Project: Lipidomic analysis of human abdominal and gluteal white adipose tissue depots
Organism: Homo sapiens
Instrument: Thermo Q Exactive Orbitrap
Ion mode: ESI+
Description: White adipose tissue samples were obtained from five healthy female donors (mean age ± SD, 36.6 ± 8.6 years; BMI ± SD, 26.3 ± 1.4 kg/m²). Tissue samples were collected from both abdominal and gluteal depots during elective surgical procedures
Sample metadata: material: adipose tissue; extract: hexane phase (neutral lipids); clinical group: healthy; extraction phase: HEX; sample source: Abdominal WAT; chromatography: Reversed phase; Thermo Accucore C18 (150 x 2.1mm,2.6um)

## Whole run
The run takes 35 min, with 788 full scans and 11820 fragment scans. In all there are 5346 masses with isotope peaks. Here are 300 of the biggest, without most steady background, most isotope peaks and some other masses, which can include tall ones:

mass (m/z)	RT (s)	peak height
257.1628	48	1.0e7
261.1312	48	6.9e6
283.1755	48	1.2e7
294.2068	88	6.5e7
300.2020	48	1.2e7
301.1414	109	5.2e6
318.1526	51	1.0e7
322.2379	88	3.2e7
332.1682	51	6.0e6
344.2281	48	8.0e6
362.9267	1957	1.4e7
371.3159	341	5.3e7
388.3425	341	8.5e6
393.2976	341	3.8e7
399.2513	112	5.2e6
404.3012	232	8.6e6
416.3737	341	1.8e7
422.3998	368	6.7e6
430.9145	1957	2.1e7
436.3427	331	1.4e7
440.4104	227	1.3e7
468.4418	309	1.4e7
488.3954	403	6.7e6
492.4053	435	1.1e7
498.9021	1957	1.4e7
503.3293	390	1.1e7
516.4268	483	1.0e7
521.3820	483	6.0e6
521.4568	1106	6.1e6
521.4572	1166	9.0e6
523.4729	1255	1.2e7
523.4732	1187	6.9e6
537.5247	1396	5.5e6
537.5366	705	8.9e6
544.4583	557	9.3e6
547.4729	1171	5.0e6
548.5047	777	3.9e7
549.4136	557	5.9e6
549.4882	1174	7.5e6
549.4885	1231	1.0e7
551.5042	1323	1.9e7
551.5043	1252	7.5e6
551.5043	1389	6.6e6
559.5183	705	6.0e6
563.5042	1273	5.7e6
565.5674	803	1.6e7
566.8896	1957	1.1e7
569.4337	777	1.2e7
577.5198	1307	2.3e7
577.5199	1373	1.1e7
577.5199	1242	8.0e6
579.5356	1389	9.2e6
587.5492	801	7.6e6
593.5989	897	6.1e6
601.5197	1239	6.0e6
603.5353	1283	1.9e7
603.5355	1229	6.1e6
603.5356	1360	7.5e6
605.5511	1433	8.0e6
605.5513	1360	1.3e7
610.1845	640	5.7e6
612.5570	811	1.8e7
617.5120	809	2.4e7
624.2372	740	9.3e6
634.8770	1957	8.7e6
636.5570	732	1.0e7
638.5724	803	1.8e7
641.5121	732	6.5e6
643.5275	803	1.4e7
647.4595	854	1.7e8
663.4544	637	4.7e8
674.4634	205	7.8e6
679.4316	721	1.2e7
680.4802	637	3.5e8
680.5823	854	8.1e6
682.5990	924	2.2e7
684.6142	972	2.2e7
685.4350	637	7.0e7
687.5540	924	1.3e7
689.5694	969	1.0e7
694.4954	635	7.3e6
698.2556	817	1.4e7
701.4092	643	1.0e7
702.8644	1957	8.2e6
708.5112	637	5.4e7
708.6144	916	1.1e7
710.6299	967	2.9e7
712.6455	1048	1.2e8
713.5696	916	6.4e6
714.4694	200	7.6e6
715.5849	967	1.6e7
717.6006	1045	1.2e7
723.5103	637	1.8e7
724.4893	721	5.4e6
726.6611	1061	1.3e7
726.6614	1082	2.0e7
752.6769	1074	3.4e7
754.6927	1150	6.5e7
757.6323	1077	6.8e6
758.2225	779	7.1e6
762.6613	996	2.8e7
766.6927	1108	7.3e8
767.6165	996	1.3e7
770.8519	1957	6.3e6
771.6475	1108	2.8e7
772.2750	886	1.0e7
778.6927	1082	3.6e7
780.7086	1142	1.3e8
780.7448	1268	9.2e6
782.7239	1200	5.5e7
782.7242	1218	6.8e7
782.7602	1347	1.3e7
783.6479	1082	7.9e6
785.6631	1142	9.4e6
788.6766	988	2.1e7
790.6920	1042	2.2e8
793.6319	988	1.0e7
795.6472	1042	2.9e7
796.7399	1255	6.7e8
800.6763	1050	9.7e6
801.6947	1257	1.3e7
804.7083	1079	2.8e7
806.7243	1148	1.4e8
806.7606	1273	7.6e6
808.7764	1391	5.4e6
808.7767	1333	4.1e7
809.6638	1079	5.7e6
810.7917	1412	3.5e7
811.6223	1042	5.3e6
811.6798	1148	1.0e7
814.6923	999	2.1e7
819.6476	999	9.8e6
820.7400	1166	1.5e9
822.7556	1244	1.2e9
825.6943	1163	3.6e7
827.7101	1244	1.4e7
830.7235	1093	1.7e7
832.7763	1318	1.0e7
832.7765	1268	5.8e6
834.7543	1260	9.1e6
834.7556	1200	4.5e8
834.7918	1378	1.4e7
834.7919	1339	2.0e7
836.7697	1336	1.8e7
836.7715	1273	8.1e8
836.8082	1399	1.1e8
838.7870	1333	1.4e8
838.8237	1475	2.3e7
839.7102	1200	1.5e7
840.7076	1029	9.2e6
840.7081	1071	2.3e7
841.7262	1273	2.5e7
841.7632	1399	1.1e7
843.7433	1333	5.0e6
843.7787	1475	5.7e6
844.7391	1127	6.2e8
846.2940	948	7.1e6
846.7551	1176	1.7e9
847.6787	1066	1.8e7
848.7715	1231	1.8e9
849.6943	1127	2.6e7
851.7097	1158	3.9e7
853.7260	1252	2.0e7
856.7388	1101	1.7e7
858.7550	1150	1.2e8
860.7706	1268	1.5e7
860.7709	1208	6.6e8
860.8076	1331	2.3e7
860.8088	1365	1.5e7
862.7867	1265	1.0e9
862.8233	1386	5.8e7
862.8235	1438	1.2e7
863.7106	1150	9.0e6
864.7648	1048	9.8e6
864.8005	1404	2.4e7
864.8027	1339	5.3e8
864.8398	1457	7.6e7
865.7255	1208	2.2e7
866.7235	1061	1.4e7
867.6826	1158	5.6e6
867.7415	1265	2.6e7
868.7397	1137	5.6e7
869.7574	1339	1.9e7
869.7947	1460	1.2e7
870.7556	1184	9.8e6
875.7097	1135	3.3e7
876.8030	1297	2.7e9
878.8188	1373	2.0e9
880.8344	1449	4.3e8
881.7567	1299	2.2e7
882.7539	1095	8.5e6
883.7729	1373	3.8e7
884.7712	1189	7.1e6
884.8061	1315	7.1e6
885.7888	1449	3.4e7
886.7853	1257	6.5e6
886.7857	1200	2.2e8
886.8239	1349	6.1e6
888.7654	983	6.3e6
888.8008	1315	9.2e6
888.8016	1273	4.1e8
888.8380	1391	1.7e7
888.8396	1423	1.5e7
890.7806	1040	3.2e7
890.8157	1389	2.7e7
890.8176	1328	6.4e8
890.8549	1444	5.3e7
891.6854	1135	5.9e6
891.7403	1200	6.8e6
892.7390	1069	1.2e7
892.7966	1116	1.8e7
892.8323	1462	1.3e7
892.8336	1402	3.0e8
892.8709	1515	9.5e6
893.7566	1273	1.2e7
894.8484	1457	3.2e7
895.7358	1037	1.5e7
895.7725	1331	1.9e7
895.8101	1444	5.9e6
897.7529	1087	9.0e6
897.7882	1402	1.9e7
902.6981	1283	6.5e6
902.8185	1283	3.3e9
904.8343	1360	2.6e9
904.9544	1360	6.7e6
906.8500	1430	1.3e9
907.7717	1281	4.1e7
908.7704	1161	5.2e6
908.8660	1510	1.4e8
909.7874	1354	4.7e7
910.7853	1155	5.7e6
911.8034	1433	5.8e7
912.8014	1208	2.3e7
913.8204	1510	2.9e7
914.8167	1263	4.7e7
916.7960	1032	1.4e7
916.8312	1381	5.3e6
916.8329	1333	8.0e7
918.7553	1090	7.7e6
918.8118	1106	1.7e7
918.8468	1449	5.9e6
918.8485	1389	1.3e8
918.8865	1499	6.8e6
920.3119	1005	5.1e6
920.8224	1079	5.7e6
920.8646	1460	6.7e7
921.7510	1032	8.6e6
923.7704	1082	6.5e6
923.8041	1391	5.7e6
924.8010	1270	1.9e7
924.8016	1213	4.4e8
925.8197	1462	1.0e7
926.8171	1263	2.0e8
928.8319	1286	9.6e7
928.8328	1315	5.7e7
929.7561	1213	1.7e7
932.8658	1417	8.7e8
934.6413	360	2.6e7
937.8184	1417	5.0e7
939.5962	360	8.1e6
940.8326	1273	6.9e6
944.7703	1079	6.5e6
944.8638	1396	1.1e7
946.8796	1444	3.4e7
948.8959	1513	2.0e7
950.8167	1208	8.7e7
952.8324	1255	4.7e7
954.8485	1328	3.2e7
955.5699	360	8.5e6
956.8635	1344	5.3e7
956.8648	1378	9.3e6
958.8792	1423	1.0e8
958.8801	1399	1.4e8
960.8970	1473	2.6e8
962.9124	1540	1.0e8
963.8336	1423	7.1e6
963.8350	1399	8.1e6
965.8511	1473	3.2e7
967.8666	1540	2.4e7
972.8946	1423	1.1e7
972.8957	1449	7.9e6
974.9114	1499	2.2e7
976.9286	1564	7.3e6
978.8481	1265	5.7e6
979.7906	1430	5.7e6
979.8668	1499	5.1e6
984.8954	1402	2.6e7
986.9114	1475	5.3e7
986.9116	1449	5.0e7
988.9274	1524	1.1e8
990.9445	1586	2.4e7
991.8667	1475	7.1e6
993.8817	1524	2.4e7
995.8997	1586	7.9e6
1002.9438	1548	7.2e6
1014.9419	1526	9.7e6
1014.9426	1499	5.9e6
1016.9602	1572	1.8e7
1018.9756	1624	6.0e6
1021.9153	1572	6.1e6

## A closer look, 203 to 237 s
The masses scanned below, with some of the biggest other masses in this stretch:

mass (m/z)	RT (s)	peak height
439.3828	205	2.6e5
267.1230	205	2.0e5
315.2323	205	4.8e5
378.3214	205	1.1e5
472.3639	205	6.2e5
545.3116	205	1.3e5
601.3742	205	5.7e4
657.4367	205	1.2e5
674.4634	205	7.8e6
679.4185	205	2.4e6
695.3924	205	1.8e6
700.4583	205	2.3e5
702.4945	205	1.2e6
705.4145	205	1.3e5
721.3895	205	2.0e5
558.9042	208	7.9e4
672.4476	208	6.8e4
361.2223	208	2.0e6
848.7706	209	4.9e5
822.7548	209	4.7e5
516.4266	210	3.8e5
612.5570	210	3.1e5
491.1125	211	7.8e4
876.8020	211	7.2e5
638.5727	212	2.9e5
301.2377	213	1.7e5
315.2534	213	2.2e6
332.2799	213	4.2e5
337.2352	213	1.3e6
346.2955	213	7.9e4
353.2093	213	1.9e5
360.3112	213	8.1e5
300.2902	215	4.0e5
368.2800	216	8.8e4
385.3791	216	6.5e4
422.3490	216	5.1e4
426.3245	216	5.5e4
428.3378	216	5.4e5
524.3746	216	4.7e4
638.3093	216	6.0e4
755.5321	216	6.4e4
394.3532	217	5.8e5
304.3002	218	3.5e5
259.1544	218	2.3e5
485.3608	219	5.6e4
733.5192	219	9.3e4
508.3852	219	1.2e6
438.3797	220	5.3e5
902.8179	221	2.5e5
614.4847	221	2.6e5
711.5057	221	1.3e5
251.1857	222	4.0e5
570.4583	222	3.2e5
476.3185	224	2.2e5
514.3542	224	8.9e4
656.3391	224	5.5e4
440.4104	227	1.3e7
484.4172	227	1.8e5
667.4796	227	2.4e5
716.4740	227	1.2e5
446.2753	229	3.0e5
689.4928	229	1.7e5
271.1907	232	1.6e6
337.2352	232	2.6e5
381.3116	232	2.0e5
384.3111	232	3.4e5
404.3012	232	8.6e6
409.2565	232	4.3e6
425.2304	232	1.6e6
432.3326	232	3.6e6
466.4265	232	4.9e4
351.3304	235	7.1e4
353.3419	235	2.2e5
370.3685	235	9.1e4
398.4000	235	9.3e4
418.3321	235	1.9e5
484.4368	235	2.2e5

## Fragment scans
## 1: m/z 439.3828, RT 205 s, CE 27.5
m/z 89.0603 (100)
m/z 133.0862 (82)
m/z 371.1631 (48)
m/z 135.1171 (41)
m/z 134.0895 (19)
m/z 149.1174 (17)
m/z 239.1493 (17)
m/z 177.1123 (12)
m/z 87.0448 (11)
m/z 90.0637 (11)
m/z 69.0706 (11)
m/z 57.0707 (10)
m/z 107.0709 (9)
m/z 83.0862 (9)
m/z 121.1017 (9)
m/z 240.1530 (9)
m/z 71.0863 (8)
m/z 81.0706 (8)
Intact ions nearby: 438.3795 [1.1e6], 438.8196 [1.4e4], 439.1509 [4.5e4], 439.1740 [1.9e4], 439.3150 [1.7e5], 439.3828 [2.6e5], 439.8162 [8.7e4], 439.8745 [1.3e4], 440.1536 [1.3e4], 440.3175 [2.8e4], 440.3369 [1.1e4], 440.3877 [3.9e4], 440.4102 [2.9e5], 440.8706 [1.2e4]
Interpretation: Likely formula C23H48O6 ([M+NH4]+, ion C23H52NO6+). What was isolated is the M+1 isotope of that ion. The spectrum may be mixed.

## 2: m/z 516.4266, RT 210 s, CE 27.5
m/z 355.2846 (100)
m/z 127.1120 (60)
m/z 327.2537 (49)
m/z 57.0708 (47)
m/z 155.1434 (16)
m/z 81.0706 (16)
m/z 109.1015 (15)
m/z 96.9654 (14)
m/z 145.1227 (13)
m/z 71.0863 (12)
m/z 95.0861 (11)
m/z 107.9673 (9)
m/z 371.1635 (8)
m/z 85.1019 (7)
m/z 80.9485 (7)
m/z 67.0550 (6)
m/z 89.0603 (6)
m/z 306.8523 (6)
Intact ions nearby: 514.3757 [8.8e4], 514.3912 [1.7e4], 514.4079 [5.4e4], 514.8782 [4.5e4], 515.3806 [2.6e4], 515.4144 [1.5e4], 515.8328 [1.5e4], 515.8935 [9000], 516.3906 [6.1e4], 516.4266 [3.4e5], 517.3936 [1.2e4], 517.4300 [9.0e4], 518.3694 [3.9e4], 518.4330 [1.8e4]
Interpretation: Likely formula C29H54O6 ([M+NH4]+, ion C29H58NO6+). Class: Glycerolipids.

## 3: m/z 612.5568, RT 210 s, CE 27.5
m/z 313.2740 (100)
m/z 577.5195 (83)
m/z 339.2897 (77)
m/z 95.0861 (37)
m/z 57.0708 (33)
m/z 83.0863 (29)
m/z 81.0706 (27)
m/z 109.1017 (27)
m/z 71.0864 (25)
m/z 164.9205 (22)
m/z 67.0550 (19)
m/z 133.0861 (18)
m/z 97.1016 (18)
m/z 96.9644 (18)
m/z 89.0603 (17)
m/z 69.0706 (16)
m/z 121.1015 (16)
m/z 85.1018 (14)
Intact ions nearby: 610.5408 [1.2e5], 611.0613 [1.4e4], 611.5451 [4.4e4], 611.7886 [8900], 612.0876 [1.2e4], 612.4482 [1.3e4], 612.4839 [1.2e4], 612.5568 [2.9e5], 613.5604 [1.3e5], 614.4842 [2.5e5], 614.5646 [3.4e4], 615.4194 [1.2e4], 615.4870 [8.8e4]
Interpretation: Lipid: DG 16:0_18:1 (C37H70O5, [M+NH4]+).

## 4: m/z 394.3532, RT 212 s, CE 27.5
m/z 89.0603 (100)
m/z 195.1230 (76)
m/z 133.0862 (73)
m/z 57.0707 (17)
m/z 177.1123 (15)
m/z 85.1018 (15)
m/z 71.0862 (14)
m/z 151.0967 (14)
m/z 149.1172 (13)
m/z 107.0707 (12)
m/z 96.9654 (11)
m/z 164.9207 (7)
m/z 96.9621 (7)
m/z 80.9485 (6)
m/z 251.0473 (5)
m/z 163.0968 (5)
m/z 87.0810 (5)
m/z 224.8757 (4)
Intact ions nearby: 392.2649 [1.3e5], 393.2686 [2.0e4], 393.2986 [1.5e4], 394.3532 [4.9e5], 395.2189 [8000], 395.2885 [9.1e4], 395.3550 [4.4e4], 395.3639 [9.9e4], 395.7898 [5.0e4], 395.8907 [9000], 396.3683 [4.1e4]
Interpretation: Likely formula C21H44O5 ([M+NH4]+, ion C21H48NO5+).

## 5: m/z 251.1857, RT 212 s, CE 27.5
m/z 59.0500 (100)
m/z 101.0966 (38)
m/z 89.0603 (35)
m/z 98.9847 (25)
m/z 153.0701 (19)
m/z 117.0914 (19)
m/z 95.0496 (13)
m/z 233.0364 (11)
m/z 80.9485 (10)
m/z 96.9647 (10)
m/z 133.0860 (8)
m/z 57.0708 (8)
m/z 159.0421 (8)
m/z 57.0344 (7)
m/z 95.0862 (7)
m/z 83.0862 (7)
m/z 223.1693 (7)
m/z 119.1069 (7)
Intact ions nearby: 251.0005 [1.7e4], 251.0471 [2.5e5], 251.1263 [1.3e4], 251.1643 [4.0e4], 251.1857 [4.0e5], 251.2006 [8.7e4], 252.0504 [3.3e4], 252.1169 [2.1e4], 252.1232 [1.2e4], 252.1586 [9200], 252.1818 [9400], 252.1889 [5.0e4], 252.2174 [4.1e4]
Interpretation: Fragments: 133.0860 C6H13O3+, 117.0914 C6H13O2+, 101.0966 C6H13O+, 95.0496 C6H7O+, 89.0603 C4H9O2+, 59.0500 C3H7O+. Likely formula C12H26O5 ([M+H]+, ion C12H27O5+).

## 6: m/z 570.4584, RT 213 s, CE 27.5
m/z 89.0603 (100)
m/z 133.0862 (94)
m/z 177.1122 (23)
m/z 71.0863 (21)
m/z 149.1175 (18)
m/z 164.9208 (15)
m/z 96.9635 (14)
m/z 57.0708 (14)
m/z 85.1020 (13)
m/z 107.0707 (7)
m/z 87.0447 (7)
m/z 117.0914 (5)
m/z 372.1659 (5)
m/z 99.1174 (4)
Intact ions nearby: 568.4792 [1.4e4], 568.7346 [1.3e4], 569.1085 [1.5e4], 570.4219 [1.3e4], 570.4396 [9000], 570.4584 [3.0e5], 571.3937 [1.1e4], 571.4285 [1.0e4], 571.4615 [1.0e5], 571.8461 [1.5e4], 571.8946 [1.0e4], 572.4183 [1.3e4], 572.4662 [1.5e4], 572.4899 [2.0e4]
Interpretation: Fragments: 133.0862 C6H13O3+, 89.0603 C4H9O2+. Likely formula C29H60O9 ([M+NH4]+, ion C29H64NO9+). Class: Organooxygen compounds.
Ranked candidates for C29H60O9 [M+NH4]+:
  CCCCCCCCCCCCCOCCOCCOCCOCCOCCOCCOCCOCCO: 0.13
  CCCCCCCCCCCC(C)OCCOCCOCCOCCOCCOCCOCCOCCO: 0.10
  CCCCCCCCCCOCCOCCOCCOCCOCCOCCOCCOCCOC(C)C: 0.05
  CC(C)CCCCCCCCCCOCCOCCOCCOCCOCCOCCOCCOCCO: 0.03
  not listed: 0.69

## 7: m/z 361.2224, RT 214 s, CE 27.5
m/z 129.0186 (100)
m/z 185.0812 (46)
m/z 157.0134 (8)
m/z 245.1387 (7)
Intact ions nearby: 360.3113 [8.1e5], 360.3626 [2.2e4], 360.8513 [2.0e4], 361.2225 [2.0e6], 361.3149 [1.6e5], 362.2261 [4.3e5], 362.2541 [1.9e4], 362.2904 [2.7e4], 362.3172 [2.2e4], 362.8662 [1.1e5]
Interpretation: Putatively Tributyl citrate (C18H32O7, [M+H]+): CCCCOC(=O)CC(O)(CC(=O)OCCCC)C(=O)OCCCC

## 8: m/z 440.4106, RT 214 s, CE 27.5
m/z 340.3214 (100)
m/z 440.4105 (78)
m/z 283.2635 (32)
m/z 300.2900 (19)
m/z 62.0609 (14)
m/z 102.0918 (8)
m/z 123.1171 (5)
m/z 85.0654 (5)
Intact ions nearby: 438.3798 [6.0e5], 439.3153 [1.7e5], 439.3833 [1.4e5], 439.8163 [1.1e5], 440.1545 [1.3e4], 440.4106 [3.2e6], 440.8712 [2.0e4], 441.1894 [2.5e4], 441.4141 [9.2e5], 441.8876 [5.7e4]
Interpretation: Likely formula C27H53NO3 ([M+H]+, ion C27H54NO3+).
Ranked candidates for C27H53NO3 [M+H]+:
  CCCCCCCCCCCCCCCC(=O)OCCN1C(C)(C)CC(O)CC1(C)C (in silico): 0.20
  not listed: 0.80

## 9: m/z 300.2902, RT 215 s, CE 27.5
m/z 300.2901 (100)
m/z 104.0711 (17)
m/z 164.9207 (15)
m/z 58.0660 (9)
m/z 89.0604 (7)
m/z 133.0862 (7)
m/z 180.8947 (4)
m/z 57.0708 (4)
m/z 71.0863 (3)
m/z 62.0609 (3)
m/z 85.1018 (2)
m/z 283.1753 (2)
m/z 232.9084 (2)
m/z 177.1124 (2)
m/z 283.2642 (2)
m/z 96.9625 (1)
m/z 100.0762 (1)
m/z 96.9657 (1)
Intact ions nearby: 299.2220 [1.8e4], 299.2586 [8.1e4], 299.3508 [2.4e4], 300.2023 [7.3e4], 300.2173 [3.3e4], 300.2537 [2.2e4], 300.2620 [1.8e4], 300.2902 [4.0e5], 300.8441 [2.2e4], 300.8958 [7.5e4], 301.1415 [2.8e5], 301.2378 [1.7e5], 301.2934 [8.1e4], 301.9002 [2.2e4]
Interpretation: The ion is C18H38NO2+.

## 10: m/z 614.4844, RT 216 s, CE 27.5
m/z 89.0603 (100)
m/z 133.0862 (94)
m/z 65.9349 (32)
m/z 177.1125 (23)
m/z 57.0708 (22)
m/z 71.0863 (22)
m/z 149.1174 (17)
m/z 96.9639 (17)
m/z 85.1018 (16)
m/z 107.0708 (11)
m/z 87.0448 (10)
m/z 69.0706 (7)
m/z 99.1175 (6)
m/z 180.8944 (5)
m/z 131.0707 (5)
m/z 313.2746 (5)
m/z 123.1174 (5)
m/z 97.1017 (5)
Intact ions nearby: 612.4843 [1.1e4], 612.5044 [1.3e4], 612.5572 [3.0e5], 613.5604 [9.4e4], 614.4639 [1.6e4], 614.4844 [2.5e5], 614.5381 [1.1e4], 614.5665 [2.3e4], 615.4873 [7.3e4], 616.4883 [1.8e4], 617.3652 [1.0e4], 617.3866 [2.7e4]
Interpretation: Likely formula C31H64O10 ([M+NH4]+, ion C31H68NO10+).
Ranked candidates for C31H64O10 [M+NH4]+:
  CCCCCCCCCCCCCOCCOCCOCCOCCOCCOCCOCCOCCOCCO: 0.45
  CC(C)CCCCCCCCCCOCCOCCOCCOCCOCCOCCOCCOCCOCCO: 0.13
  not listed: 0.42

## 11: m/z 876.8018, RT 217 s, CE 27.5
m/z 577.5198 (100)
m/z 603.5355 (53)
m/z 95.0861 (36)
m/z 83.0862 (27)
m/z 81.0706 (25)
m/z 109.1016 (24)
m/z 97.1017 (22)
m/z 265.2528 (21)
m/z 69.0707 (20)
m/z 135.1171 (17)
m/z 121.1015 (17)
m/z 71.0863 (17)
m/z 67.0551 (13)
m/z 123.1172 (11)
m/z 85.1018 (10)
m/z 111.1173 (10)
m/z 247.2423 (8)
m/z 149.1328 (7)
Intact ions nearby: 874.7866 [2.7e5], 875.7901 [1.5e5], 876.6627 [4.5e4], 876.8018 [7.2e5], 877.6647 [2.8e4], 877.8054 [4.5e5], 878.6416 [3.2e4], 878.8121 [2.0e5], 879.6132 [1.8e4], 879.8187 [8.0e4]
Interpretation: Assigned ions: 603.5355 C39H71O4+, 577.5198 C37H69O4+, 95.0861 C7H11+, 83.0862 C6H11+. Level 3: TG 52:2 | C55H102O6 | [M+NH4]+.

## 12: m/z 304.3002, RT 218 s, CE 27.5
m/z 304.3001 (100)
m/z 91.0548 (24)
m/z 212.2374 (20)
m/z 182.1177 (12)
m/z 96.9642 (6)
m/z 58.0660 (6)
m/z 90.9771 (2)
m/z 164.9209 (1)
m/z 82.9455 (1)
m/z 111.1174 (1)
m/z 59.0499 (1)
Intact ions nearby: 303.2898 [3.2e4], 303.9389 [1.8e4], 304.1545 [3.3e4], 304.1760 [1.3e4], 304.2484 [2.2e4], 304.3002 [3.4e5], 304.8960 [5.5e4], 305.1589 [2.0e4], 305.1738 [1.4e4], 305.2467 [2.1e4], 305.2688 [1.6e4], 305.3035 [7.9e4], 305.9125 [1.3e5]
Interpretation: Assigned ions: 212.2374 C14H30N+, 91.0548 C7H7+, 58.0660 C3H8N+. Benzododecinium, CCCCCCCCCCCC[N+](C)(C)Cc1ccccc1 or a close isomer (C21H38N, [M]+).

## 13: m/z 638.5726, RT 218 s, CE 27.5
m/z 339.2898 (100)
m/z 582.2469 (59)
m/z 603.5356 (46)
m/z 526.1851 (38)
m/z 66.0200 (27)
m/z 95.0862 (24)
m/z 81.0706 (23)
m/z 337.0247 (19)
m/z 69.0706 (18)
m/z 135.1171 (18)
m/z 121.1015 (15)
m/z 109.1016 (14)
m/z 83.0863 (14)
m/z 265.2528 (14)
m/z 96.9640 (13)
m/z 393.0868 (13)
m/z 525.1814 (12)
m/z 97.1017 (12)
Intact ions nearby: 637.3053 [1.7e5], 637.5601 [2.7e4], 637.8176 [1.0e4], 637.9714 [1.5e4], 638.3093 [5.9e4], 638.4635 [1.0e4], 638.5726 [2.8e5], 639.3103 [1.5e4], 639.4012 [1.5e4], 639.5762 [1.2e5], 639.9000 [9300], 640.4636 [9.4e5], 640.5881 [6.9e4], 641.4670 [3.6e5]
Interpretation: DG 18:1_18:1, C39H72O5, [M+NH4]+; diacylglycerol by its class-specific fragments.

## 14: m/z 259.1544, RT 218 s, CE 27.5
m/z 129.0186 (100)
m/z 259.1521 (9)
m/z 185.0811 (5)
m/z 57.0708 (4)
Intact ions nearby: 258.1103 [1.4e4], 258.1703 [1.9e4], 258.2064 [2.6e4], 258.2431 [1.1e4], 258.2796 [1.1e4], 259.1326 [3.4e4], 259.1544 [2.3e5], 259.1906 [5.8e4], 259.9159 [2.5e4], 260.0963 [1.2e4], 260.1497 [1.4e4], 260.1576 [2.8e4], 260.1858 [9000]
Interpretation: Likely formula C13H22O5 ([M+H]+, ion C13H23O5+).
Ranked candidates for C13H22O5 [M+H]+:
  bis(2-methylpropyl) 3-oxopentanedioate, CC(C)COC(=O)CC(=O)CC(=O)OCC(C)C: 0.09
  dibutyl 3-oxopentanedioate, CCCCOC(=O)CC(=O)CC(=O)OCCCC: 0.08
  dibutyl 2-acetylpropanedioate, CCCCOC(=O)C(C(C)=O)C(=O)OCCCC: 0.06
  bis(2-methylpropyl) 2-acetylpropanedioate, CC(=O)C(C(=O)OCC(C)C)C(=O)OCC(C)C: 0.05
  not listed: 0.72

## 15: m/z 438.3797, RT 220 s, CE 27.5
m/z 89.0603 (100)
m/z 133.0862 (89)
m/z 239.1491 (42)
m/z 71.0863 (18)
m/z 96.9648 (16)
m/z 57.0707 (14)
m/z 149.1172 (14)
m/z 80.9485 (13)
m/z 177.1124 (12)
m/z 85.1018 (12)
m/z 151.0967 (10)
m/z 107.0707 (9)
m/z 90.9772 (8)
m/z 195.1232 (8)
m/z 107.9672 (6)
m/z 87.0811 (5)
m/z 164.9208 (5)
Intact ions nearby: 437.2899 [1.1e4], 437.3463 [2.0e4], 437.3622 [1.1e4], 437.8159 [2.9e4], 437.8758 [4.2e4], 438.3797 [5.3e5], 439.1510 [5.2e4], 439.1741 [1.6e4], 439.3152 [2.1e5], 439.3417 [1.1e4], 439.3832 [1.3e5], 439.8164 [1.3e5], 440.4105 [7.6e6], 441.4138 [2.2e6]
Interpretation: Likely formula C23H48O6 ([M+NH4]+, ion C23H52NO6+).

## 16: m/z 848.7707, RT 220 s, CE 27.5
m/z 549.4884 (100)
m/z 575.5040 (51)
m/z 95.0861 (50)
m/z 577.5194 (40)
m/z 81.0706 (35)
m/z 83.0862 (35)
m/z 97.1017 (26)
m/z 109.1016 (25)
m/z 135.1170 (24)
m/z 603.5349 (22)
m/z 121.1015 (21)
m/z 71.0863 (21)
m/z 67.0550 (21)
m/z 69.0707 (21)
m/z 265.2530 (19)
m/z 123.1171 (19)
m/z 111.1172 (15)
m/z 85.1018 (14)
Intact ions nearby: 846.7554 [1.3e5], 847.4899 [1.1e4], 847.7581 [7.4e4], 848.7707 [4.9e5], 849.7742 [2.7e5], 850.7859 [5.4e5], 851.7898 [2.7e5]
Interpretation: Level 3: TG 50:2 | C53H98O6 | [M+NH4]+. Only the total of carbons and double bonds is known.

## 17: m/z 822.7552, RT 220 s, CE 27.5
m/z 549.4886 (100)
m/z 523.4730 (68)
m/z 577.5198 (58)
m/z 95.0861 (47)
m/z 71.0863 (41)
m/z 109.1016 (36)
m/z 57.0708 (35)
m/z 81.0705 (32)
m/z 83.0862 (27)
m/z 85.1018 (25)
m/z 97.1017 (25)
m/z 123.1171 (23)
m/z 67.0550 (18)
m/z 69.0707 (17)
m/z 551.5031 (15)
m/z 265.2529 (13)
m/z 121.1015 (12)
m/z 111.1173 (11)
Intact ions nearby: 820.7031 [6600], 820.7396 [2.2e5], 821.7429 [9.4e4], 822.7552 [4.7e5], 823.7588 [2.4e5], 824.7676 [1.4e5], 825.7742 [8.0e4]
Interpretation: Level 3: TG 48:1 | C51H96O6 | [M+NH4]+. Sum composition; the individual chains are not resolved.

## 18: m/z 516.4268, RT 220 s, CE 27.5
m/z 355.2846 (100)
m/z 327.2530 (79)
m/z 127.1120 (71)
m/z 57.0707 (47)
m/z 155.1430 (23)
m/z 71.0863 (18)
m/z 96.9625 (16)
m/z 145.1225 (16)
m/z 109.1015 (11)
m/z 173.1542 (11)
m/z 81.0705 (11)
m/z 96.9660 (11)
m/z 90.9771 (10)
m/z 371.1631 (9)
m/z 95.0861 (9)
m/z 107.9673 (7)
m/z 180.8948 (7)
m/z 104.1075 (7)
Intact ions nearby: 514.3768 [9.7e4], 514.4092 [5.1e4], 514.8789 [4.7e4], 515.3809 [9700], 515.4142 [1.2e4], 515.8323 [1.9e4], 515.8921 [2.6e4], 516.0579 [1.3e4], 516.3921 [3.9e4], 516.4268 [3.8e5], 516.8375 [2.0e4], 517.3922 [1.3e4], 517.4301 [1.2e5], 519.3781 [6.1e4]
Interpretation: Fragment formulas: 355.2846 C21H39O4+, 127.1120 C8H15O+, 57.0707 C4H9+. Likely formula C29H54O6 ([M+NH4]+, ion C29H58NO6+).

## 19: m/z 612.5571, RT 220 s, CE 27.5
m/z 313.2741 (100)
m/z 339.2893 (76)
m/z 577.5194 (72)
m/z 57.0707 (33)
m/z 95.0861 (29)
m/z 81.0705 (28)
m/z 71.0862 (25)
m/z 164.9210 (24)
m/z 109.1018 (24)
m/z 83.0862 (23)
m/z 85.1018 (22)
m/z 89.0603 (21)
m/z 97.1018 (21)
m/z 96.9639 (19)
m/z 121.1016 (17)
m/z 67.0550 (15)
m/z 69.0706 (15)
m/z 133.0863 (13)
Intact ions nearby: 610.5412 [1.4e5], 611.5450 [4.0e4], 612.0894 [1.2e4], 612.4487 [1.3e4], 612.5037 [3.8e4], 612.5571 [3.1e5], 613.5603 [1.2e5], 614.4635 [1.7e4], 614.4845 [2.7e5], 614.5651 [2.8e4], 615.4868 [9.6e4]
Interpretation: Fragment formulas: 313.2741 C19H37O3+, 109.1018 C8H13+, 95.0861 C7H11+, 81.0705 C6H9+, 71.0862 C5H11+, 57.0707 C4H9+. diacylglycerol; DG 16:0_18:1; C37H70O5; [M+NH4]+. Chain lengths come from the fragments; sn-positions and double-bond positions are open.

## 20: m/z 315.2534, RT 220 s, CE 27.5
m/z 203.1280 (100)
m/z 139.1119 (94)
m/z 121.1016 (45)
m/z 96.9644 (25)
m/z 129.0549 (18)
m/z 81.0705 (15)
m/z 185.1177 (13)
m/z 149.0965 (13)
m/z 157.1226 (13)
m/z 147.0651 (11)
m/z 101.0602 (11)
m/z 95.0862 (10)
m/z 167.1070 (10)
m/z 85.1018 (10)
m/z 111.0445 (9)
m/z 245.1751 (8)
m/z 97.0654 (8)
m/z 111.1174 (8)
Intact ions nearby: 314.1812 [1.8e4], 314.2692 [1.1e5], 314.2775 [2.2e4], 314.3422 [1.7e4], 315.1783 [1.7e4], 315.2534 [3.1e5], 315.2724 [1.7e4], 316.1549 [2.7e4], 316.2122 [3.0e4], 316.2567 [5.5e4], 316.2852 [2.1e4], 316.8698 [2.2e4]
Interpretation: Likely formula C18H34O4 ([M+H]+, ion C18H35O4+).
Ranked candidates for C18H34O4 [M+H]+:
  Dibutyl sebacate, CCCCOC(=O)CCCCCCCCC(=O)OCCCC: 0.10
  bis(2-methylpropyl) decanedioate, CC(C)COC(=O)CCCCCCCCC(=O)OCC(C)C: 0.03
  not listed: 0.87

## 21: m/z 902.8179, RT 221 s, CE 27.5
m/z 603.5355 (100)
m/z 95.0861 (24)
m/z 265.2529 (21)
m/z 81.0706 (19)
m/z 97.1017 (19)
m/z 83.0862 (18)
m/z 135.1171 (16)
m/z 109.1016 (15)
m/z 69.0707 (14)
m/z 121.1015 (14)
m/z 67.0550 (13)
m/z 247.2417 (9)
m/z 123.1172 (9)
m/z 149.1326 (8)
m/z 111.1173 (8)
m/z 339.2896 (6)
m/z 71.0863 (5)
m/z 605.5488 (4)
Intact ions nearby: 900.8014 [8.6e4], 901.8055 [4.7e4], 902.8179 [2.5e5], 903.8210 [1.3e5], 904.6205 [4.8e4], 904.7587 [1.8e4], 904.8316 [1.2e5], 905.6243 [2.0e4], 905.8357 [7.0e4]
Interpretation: Fragments: 603.5355 C39H71O4+, 265.2529 C18H33O+, 97.1017 C7H13+, 95.0861 C7H11+, 83.0862 C6H11+, 81.0706 C6H9+. [M+NH4]+ of TG 54:3, C57H104O6 (rule-based lipid annotation).

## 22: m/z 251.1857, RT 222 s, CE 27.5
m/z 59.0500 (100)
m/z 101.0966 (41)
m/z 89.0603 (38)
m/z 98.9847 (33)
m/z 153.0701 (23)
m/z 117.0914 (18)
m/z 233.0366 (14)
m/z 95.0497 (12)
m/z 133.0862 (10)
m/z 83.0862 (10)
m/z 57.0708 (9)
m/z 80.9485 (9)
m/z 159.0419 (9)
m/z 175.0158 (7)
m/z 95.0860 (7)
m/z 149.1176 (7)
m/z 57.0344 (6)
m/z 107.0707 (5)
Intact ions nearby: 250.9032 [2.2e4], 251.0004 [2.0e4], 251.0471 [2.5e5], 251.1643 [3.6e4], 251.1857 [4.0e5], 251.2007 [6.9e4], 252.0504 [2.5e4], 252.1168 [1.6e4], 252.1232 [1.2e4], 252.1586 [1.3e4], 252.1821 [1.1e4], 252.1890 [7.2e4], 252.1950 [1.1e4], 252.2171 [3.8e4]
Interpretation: Assigned product ions: 133.0862 C6H13O3+, 117.0914 C6H13O2+, 101.0966 C6H13O+, 95.0497 C6H7O+, 89.0603 C4H9O2+, 59.0500 C3H7O+. Likely formula C12H26O5 ([M+H]+, ion C12H27O5+).

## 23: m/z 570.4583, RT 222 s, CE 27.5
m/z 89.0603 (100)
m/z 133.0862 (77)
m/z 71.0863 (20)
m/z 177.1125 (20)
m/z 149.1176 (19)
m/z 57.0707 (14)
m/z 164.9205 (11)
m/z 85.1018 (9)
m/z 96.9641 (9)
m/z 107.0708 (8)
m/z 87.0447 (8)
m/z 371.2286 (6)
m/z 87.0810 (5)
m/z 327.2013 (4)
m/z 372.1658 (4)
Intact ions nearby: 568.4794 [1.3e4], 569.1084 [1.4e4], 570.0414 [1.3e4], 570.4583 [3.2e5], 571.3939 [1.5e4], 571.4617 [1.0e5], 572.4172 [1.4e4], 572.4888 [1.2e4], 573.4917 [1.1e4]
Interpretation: Likely formula C29H60O9 ([M+NH4]+, ion C29H64NO9+).
Ranked candidates for C29H60O9 [M+NH4]+:
  CCCCCCCCCCCCCOCCOCCOCCOCCOCCOCCOCCOCCO: 0.13
  CCCCCCCCCCCC(C)OCCOCCOCCOCCOCCOCCOCCOCCO: 0.10
  CCCCCCCCCCOCCOCCOCCOCCOCCOCCOCCOCCOC(C)C: 0.05
  CC(C)CCCCCCCCCCOCCOCCOCCOCCOCCOCCOCCOCCO: 0.03
  not listed: 0.69

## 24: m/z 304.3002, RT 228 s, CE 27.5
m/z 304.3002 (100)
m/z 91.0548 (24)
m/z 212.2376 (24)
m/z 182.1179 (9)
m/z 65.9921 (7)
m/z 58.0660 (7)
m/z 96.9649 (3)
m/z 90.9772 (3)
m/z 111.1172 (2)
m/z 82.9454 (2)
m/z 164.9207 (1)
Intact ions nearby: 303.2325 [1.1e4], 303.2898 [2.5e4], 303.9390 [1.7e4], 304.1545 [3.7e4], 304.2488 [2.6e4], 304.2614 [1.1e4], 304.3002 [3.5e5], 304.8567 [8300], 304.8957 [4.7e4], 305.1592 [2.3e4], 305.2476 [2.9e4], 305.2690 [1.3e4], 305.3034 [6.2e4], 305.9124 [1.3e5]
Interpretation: Benzododecinium, CCCCCCCCCCCC[N+](C)(C)Cc1ccccc1 or a close isomer (C21H38N, [M]+). Class: Benzene and substituted derivatives.

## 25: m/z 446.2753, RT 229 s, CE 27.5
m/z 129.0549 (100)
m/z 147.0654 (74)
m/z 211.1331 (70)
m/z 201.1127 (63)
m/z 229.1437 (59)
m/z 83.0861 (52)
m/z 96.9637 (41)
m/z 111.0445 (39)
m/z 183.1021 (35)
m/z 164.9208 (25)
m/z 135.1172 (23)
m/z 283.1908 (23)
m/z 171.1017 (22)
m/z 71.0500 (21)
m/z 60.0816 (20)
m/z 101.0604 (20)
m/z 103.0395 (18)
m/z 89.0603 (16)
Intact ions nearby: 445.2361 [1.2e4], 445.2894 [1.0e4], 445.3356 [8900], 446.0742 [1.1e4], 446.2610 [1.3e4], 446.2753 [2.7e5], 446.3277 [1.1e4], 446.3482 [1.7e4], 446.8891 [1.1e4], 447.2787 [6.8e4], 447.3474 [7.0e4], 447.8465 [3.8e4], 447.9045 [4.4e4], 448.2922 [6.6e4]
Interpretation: The ion is C22H40NO8+.

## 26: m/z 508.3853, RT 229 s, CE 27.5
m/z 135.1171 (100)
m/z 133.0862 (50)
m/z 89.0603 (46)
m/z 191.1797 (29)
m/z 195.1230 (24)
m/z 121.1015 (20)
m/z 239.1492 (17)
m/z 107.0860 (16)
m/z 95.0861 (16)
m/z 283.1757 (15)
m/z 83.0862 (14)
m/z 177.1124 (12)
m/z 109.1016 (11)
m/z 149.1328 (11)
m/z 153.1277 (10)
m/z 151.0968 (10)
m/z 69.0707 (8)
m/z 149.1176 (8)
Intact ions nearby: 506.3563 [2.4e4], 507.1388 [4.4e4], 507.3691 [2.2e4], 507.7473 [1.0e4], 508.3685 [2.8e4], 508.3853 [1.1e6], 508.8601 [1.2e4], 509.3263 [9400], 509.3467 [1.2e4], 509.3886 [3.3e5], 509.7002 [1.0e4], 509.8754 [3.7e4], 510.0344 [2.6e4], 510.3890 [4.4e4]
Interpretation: Likely formula C26H50O8 ([M+NH4]+, ion C26H54NO8+).

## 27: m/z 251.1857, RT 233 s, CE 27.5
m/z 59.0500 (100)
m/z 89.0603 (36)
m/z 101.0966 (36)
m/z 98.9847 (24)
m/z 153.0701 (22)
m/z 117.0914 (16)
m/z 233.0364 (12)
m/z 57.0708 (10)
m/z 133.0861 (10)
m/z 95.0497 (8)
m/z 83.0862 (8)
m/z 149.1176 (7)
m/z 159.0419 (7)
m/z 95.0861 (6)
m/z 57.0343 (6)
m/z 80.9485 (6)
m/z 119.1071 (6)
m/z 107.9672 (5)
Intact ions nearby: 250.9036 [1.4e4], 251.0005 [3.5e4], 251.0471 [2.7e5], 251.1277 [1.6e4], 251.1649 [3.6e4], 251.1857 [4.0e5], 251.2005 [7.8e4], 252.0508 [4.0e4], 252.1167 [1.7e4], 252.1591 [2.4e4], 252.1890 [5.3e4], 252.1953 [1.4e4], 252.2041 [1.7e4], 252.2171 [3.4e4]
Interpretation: Fragment formulas: 89.0603 C4H9O2+, 59.0500 C3H7O+. Likely formula C12H26O5 ([M+H]+, ion C12H27O5+).

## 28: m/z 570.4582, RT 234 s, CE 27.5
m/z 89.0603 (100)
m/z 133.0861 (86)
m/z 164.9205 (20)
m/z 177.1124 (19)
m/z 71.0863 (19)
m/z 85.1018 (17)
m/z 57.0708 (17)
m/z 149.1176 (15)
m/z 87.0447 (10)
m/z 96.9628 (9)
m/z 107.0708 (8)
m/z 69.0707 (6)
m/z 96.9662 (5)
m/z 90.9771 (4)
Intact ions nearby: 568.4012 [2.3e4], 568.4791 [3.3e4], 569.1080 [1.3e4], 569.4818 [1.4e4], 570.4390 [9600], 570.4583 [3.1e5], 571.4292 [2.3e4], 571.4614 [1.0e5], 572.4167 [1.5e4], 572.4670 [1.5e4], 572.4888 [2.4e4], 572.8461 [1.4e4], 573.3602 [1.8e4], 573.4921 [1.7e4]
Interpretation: Likely formula C29H60O9 ([M+NH4]+, ion C29H64NO9+).
Ranked candidates for C29H60O9 [M+NH4]+:
  CCCCCCCCCCCCCOCCOCCOCCOCCOCCOCCOCCOCCO: 0.13
  CCCCCCCCCCCC(C)OCCOCCOCCOCCOCCOCCOCCOCCO: 0.10
  CCCCCCCCCCOCCOCCOCCOCCOCCOCCOCCOCCOC(C)C: 0.05
  CC(C)CCCCCCCCCCOCCOCCOCCOCCOCCOCCOCCOCCO: 0.03
  not listed: 0.69

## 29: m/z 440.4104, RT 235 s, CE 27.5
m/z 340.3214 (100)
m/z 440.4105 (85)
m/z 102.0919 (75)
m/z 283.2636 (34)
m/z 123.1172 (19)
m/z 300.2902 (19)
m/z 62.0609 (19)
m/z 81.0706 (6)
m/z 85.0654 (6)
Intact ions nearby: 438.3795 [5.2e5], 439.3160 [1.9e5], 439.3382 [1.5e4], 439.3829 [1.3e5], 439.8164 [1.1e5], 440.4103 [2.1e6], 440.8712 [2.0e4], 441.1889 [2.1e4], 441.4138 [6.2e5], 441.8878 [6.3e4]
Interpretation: Likely formula C27H53NO3 ([M+H]+, ion C27H54NO3+). Class: Fatty Acyls.
Ranked candidates for C27H53NO3 [M+H]+:
  CCCCCCCCCCCCCCCC(=O)OCCN1C(C)(C)CC(O)CC1(C)C (in silico): 0.20
  not listed: 0.80

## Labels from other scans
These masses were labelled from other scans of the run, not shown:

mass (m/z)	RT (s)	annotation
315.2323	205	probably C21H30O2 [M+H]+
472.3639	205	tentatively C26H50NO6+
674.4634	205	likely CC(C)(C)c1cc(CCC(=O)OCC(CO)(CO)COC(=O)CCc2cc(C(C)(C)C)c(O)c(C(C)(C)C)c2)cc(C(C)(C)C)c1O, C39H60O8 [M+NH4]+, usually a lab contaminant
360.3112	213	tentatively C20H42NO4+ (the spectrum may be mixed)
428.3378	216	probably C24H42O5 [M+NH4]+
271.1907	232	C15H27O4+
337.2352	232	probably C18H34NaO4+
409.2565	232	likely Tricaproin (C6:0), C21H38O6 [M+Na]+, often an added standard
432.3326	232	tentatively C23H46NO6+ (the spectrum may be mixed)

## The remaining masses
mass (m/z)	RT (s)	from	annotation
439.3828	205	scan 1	perhaps an isotope peak of C23H52NO6+
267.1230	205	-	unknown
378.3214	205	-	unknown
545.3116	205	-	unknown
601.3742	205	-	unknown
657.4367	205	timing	probably [M+H]+ of the molecule that gives 674.4634 (C39H60O8), usually a lab contaminant
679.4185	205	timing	probably [M+Na]+ of the molecule that gives 674.4634 (C39H60O8), usually a lab contaminant
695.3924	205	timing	probably [M+K]+ of the molecule that gives 674.4634 (C39H60O8), usually a lab contaminant
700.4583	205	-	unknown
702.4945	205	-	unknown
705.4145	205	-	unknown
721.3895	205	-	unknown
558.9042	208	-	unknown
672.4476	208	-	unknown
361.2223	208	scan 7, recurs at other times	putatively Tributyl citrate, C18H32O7 [M+H]+, usually a lab contaminant (perhaps background, or a peak's tail)
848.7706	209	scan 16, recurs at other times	TG 50:2, C53H98O6 [M+NH4]+ (perhaps background, or a peak's tail)
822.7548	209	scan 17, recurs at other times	TG 48:1, C51H96O6 [M+NH4]+ (perhaps background, or a peak's tail)
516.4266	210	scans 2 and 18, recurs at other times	probably C29H54O6 [M+NH4]+ (perhaps background, or a peak's tail)
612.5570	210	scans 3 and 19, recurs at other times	DG 16:0_18:1, C37H70O5 [M+NH4]+ (perhaps background, or a peak's tail)
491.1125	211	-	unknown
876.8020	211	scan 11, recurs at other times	TG 52:2, C55H102O6 [M+NH4]+ (perhaps background, or a peak's tail)
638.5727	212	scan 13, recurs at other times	DG 18:1_18:1, C39H72O5 [M+NH4]+ (perhaps background, or a peak's tail)
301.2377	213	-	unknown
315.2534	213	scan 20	probably C18H34O4 [M+H]+
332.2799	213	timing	probably [M+NH4]+ of the molecule that gives 315.2534 (C18H34O4)
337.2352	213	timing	probably [M+Na]+ of the molecule that gives 315.2534 (C18H34O4)
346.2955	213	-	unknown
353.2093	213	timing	probably [M+K]+ of the molecule that gives 315.2534 (C18H34O4)
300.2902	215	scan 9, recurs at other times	C18H38NO2+ (perhaps background, or a peak's tail)
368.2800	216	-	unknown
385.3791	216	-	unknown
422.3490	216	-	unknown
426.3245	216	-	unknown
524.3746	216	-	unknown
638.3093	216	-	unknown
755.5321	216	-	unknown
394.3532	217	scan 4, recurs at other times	probably C21H44O5 [M+NH4]+ (perhaps background, or a peak's tail)
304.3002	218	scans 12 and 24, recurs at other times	Benzododecinium or an isomer, C21H38N [M]+, usually a lab contaminant (perhaps background, or a peak's tail)
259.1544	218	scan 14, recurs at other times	probably C13H22O5 [M+H]+ (perhaps background, or a peak's tail)
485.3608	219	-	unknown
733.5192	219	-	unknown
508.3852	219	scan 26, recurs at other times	probably C26H50O8 [M+NH4]+ (perhaps background, or a peak's tail)
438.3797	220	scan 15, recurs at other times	probably C23H48O6 [M+NH4]+ (perhaps background, or a peak's tail)
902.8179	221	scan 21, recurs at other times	TG 54:3, C57H104O6 [M+NH4]+ (perhaps background, or a peak's tail)
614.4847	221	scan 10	probably C31H64O10 [M+NH4]+
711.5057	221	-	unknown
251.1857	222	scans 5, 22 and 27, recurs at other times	probably C12H26O5 [M+H]+ (perhaps background, or a peak's tail)
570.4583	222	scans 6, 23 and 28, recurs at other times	probably C29H60O9 [M+NH4]+ (perhaps background, or a peak's tail)
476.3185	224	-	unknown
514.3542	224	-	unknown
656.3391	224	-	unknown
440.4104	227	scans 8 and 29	probably C27H53NO3 [M+H]+
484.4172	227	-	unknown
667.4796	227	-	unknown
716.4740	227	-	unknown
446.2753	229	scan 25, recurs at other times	C22H40NO8+ (perhaps background, or a peak's tail)
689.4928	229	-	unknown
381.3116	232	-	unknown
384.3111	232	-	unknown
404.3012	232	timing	probably [M+NH4]+ of the molecule that gives 409.2565 (likely Tricaproin (C6:0)), often an added standard
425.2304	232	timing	probably [M+K]+ of the molecule that gives 409.2565 (likely Tricaproin (C6:0)), often an added standard
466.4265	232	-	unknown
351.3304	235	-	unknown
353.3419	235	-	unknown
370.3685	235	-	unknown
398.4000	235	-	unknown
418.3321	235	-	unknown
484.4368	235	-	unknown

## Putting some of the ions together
- At 205 s, 4 masses probably come from one molecule, likely CC(C)(C)c1cc(CCC(=O)OCC(CO)(CO)COC(=O)CCc2cc(C(C)(C)C)c(O)c(C(C)(C)C)c2)cc(C(C)(C)C)c1O (C39H60O8), usually a lab contaminant: 674.4634 [M+NH4]+, 657.4367 [M+H]+, 679.4185 [M+Na]+ and 695.3924 [M+K]+.
- At 213 s, 4 masses probably come from one molecule, C18H34O4: 315.2534 [M+H]+, 337.2352 [M+Na]+, 332.2799 [M+NH4]+ and 353.2093 [M+K]+.
- At 232 s, 3 masses probably come from one molecule, likely Tricaproin (C6:0) (C21H38O6), often an added standard: 409.2565 [M+Na]+, 404.3012 [M+NH4]+ and 425.2304 [M+K]+.